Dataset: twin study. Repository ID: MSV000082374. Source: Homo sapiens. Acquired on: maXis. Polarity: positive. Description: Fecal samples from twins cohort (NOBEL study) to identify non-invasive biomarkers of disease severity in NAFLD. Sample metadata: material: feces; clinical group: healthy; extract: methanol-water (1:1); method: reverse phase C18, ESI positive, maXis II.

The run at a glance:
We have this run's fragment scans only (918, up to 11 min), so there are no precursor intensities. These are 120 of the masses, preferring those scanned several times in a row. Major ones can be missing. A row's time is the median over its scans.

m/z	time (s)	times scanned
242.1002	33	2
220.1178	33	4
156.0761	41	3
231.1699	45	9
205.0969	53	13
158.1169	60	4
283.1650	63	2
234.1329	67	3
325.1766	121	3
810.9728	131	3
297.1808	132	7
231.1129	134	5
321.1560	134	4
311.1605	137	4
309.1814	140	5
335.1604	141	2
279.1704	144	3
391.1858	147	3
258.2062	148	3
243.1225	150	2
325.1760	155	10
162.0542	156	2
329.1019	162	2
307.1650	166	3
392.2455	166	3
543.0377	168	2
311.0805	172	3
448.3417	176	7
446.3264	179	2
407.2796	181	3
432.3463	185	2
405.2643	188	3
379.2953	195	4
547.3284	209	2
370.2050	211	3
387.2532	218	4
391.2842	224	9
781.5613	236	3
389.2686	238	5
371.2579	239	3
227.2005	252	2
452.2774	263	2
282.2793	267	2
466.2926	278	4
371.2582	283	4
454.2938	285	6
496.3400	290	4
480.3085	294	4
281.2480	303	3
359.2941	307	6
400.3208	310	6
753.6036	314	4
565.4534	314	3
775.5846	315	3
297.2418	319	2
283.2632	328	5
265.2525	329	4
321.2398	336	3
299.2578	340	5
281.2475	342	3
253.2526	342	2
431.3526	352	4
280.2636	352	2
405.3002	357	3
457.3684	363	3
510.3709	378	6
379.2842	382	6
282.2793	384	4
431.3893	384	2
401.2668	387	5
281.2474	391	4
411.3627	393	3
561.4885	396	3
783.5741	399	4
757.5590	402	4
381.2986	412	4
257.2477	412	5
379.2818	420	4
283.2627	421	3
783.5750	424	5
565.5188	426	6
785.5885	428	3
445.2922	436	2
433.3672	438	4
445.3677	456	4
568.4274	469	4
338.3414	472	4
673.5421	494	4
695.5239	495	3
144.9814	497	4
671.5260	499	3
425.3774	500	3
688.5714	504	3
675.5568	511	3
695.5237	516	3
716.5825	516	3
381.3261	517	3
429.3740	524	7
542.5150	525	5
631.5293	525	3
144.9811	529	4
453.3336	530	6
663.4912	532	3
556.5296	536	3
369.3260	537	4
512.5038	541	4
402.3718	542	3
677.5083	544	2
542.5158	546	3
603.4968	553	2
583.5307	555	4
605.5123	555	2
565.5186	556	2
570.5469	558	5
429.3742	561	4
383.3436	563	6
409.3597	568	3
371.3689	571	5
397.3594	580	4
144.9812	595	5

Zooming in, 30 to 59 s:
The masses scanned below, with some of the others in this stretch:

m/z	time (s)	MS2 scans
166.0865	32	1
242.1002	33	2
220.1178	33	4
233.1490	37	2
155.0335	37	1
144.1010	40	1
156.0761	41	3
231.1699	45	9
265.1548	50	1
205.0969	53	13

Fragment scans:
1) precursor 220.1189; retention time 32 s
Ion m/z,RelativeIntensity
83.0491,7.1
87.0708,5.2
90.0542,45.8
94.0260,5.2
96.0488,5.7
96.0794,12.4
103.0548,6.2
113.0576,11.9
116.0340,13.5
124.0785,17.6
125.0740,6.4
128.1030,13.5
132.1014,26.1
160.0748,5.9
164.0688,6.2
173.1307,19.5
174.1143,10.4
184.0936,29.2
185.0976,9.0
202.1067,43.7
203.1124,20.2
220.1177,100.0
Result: The ion is C9H18NO5+. This scan alone may not settle the call.

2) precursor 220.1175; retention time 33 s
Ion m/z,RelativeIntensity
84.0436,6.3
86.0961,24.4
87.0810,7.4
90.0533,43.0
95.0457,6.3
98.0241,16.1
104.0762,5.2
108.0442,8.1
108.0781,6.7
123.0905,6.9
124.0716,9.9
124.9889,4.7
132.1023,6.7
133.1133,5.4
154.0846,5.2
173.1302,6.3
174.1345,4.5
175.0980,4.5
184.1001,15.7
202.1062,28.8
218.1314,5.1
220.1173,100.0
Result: The ion is C9H18NO5+.

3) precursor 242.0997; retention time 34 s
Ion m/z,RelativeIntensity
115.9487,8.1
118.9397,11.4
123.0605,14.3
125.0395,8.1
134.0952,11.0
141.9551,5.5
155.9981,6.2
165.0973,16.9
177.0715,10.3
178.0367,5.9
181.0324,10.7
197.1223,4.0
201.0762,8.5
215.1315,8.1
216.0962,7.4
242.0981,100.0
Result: The ion is C9H17NNaO5+. Another ion of the same compound would help confirm this.

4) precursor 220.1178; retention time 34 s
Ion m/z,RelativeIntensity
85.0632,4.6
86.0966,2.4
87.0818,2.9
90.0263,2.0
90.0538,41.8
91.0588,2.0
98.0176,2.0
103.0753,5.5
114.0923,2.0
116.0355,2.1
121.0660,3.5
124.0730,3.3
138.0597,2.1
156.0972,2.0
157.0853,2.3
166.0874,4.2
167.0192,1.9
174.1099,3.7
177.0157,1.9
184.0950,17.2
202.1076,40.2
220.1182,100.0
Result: Likely pantothenic acid, CC(C)(CO)C(O)C(=O)NCCC(=O)O (C9H17NO5, [M+H]+). Likely class: Organooxygen compounds. This scan alone may not settle the call.
Annotated peaks: m/z 220.1182 C9H18NO5+ precursor; m/z 202.1076 C9H16NO4+ (H2O lost); m/z 184.0950 C9H14NO3+ (2 H2O lost); m/z 157.0853 C8H13O3+ (CH5NO2 lost); m/z 103.0753 C5H11O2+ from *C(O)C(C)(C)CO; m/z 90.0538 C3H8NO2+; m/z 86.0966 C5H12N+
Ranked candidates for C9H17NO5 [M+H]+: pantothenic acid, CC(C)(CO)C(O)C(=O)NCCC(=O)O (0.87); other (0.13)

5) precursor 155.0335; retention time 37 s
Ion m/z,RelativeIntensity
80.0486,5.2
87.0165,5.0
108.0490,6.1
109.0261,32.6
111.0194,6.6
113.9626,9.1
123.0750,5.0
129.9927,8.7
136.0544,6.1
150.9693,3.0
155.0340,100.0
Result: C7H7O4+; most likely C7H6O4 as [M+H]+. No structure assigned.

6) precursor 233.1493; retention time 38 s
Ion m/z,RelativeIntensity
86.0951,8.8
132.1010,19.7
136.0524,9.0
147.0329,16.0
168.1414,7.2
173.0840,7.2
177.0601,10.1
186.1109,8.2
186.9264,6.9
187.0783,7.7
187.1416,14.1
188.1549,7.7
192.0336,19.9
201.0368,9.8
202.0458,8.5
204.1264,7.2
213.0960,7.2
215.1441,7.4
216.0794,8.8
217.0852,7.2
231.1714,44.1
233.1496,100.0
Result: Ion formula probably C10H21N2O4+.

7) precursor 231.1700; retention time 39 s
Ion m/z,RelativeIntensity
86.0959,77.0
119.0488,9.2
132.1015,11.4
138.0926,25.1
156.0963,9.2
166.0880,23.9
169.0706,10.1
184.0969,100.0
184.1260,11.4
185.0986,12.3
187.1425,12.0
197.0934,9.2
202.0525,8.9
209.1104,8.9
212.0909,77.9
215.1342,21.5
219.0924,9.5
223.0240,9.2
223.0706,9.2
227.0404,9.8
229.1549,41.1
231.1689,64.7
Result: The ion is C11H23N2O3+. This scan alone may not settle the call.

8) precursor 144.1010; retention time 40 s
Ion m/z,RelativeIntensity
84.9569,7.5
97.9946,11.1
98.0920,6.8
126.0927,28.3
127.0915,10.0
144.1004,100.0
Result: The ion is C7H14NO2+.

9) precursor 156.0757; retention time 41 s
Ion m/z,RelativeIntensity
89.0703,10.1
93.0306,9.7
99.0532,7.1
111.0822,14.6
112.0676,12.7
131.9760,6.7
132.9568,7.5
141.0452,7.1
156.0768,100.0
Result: Ion formula probably C6H10N3O2+. This scan alone may not settle the call.

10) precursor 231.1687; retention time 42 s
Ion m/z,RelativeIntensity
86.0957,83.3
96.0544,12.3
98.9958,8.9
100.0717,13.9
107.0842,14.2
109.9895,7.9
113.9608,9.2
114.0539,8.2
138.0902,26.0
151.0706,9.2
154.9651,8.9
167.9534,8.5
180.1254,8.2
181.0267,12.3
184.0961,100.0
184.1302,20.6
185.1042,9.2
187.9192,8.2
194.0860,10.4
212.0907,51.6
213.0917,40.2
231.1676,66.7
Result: By mass alone: 114.0539 C5H8NO2+, 107.0842 C8H11+, 86.0957 C5H12N+. Commonly read as 86.0957 (leucine or isoleucine immonium), though other structures fit. Formula: undetermined. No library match.

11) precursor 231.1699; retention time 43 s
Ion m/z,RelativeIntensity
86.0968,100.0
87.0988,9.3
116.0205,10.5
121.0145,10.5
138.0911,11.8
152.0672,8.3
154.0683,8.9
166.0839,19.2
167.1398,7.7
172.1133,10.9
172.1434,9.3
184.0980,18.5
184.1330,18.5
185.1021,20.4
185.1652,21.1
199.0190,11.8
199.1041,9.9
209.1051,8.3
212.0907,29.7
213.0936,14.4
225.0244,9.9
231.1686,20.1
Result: C11H23N2O3+; most likely C11H22N2O3 as [M+H]+. No structure assigned.

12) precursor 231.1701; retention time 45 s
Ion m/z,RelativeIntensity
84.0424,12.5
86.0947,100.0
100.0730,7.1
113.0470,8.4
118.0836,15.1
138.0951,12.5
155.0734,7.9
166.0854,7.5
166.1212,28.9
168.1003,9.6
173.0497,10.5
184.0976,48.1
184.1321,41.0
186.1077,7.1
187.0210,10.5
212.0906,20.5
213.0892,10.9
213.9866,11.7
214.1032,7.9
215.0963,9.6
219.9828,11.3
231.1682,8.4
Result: The ion is C11H23N2O3+. This scan alone may not settle the call. Much of the strong signal is not assigned to this ion.

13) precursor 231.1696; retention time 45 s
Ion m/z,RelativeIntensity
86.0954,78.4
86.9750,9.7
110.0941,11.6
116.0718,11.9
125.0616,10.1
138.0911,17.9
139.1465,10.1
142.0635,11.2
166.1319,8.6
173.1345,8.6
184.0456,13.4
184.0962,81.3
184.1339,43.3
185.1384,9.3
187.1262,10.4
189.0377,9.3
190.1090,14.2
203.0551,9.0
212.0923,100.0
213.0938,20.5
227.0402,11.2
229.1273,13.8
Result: The ion is C11H23N2O3+. This scan alone may not settle the call.

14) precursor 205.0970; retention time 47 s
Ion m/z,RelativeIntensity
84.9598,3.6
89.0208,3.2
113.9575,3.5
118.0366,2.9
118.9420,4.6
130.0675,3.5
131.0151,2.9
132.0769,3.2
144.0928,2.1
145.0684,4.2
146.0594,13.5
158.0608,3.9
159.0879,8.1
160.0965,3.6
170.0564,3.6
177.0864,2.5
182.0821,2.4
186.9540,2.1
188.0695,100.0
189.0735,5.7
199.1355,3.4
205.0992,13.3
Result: Tentatively Tryptophan, NC(Cc1c[nH]c2ccccc12)C(=O)O (C11H12N2O2, [M+H]+). This scan alone may not settle the call.
Annotated peaks: m/z 188.0695 C11H10NO2+ (NH3 lost); m/z 146.0594 C9H8NO+ (C2H5NO lost)
Ranked candidates for C11H12N2O2 [M+H]+: Tryptophan, NC(Cc1c[nH]c2ccccc12)C(=O)O (0.70); 2-(1H-indol-3-ylmethylamino)acetic acid, O=C(O)CNCc1c[nH]c2ccccc12 (0.04); other (0.26)

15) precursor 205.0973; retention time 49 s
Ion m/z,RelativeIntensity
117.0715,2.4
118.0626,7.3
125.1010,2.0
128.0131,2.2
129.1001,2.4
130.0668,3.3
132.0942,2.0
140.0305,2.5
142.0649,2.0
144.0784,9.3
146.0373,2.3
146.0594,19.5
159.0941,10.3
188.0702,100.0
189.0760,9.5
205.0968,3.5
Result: Likely Tryptophan, NC(Cc1c[nH]c2ccccc12)C(=O)O (C11H12N2O2, [M+H]+). This scan alone may not settle the call.
Annotated peaks: m/z 205.0968 C11H13N2O2+ precursor; m/z 188.0702 C11H10NO2+ (NH3 lost); m/z 146.0594 C9H8NO+ (C2H5NO lost)
Ranked candidates for C11H12N2O2 [M+H]+: Tryptophan, NC(Cc1c[nH]c2ccccc12)C(=O)O (0.81); other (0.19)

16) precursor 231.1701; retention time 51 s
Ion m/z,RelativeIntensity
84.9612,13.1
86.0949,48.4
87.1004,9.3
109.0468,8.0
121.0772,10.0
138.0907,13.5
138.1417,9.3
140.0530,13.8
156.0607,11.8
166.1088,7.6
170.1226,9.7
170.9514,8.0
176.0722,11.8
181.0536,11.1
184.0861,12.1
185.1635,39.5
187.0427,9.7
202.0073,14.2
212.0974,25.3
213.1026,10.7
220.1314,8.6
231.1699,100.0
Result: The ion is C11H23N2O3+. This scan alone may not settle the call.

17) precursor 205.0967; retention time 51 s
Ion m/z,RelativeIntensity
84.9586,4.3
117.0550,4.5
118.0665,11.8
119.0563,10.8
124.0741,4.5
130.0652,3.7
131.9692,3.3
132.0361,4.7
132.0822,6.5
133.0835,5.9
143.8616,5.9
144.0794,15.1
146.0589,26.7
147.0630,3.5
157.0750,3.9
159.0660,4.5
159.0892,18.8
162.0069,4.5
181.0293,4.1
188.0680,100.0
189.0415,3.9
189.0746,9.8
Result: The ion is C11H13N2O2+. This scan alone may not settle the call.

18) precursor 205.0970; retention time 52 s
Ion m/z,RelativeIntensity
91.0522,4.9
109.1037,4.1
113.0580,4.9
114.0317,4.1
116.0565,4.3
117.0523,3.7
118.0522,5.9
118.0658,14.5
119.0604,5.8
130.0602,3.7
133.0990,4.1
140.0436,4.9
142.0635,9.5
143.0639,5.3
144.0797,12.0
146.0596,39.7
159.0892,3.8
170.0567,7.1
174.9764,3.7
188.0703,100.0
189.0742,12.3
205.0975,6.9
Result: Likely Tryptophan, NC(Cc1c[nH]c2ccccc12)C(=O)O (C11H12N2O2, [M+H]+). This scan alone may not settle the call.
Annotated peaks: m/z 205.0975 C11H13N2O2+ precursor; m/z 188.0703 C11H10NO2+ (NH3 lost); m/z 146.0596 C9H8NO+ (C2H5NO lost); m/z 144.0797 C10H10N+ (CH3NO2 lost); m/z 142.0635 C10H8N+ (CH5NO2 lost); m/z 119.0604 C7H7N2+ (C4H6O2 lost)
Ranked candidates for C11H12N2O2 [M+H]+: Tryptophan, NC(Cc1c[nH]c2ccccc12)C(=O)O (0.87); other (0.13)

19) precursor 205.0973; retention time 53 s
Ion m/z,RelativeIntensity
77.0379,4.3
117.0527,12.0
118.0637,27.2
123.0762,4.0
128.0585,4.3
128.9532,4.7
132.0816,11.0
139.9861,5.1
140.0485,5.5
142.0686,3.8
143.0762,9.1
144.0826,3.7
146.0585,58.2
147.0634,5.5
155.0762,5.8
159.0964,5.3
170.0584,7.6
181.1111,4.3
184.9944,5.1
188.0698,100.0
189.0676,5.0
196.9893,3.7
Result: Likely Tryptophan, NC(Cc1c[nH]c2ccccc12)C(=O)O (C11H12N2O2, [M+H]+). This scan alone may not settle the call.
Annotated peaks: m/z 188.0698 C11H10NO2+ (NH3 lost); m/z 170.0584 C11H8NO+ (H2O + NH3 lost); m/z 146.0585 C9H8NO+ (C2H5NO lost); m/z 140.0485 C10H6N+; m/z 118.0637 C8H8N+ from *c1c[nH]c2ccccc12; m/z 77.0379 C6H5+ phenyl
Ranked candidates for C11H12N2O2 [M+H]+: Tryptophan, NC(Cc1c[nH]c2ccccc12)C(=O)O (0.79); other (0.21)

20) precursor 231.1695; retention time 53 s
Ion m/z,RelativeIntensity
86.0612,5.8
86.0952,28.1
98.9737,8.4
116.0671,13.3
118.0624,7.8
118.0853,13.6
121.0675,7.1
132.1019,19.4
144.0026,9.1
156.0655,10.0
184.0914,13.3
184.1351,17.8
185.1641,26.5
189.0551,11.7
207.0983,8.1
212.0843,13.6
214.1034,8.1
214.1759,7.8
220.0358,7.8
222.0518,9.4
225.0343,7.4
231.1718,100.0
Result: Losses from the precursor: CH2O2 to 185.1641. By mass alone: 132.1019 C6H14NO2+, 118.0853 C5H12NO2+, 86.0952 C5H12N+. Commonly read as 86.0952 (leucine or isoleucine immonium), though other structures fit. Tentative formulas, best first: C11H23N2O3+, score 0.35. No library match.

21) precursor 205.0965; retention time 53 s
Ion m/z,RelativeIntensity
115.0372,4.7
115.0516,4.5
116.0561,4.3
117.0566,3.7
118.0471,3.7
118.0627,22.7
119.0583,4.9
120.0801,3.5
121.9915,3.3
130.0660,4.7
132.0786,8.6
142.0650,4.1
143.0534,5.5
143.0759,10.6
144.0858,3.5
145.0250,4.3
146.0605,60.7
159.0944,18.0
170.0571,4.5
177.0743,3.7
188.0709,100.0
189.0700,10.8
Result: The ion is C11H13N2O2+. This scan alone may not settle the call.

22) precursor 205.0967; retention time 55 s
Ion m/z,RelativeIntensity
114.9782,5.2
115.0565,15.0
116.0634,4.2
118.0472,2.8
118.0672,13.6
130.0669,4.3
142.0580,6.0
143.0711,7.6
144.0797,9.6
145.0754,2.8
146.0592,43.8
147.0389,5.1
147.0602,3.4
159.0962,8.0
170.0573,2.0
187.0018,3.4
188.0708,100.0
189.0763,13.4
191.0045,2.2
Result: Likely Tryptophan, NC(Cc1c[nH]c2ccccc12)C(=O)O (C11H12N2O2, [M+H]+). This scan alone may not settle the call.
Annotated peaks: m/z 188.0708 C11H10NO2+ (NH3 lost); m/z 146.0592 C9H8NO+ (C2H5NO lost); m/z 144.0797 C10H10N+ (CH3NO2 lost)
Ranked candidates for C11H12N2O2 [M+H]+: Tryptophan, NC(Cc1c[nH]c2ccccc12)C(=O)O (0.87); other (0.13)

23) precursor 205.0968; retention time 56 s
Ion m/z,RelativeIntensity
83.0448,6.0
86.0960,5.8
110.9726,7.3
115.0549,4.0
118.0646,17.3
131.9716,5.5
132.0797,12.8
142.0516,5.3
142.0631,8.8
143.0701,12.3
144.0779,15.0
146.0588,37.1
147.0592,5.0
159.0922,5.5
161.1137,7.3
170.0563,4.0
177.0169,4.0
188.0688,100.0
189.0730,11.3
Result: Likely Tryptophan, NC(Cc1c[nH]c2ccccc12)C(=O)O (C11H12N2O2, [M+H]+). This scan alone may not settle the call.
Annotated peaks: m/z 188.0688 C11H10NO2+ (NH3 lost); m/z 146.0588 C9H8NO+ (C2H5NO lost); m/z 132.0797 C9H10N+ from *Cc1c[nH]c2ccccc12; m/z 118.0646 C8H8N+ from *c1c[nH]c2ccccc12
Ranked candidates for C11H12N2O2 [M+H]+: Tryptophan, NC(Cc1c[nH]c2ccccc12)C(=O)O (0.87); other (0.13)

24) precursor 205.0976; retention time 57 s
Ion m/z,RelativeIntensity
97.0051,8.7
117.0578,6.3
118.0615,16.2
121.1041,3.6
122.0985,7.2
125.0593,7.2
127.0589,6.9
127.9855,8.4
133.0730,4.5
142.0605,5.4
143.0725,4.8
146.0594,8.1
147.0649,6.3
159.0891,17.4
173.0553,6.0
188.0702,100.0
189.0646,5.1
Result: Likely Tryptophan, NC(Cc1c[nH]c2ccccc12)C(=O)O (C11H12N2O2, [M+H]+). This scan alone may not settle the call.
Annotated peaks: m/z 189.0646 C10H9N2O2+ (CH4 lost); m/z 188.0702 C11H10NO2+ (NH3 lost); m/z 146.0594 C9H8NO+ (C2H5NO lost); m/z 125.0593 C7H9O2+ (C4H4N2 lost)
Ranked candidates for C11H12N2O2 [M+H]+: Tryptophan, NC(Cc1c[nH]c2ccccc12)C(=O)O (0.87); other (0.13)

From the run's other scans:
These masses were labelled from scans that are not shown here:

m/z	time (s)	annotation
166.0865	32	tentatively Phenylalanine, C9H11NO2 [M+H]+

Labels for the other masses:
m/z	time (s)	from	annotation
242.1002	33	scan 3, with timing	probably [M+Na]+ of the molecule that gives 220.1178 (likely pantothenic acid)
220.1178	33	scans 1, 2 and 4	likely pantothenic acid, C9H17NO5 [M+H]+
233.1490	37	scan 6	tentatively C10H21N2O4+
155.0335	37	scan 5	probably C7H6O4 [M+H]+
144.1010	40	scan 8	probably C7H14NO2+
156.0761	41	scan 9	tentatively C6H10N3O2+
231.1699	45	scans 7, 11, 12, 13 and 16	probably C11H22N2O3 [M+H]+
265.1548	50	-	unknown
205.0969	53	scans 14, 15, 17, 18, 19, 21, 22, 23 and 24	likely Tryptophan, C11H12N2O2 [M+H]+

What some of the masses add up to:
- At 33 s, 2 masses probably come from one molecule, likely pantothenic acid (C9H17NO5): 220.1178 [M+H]+ and 242.1002 [M+Na]+.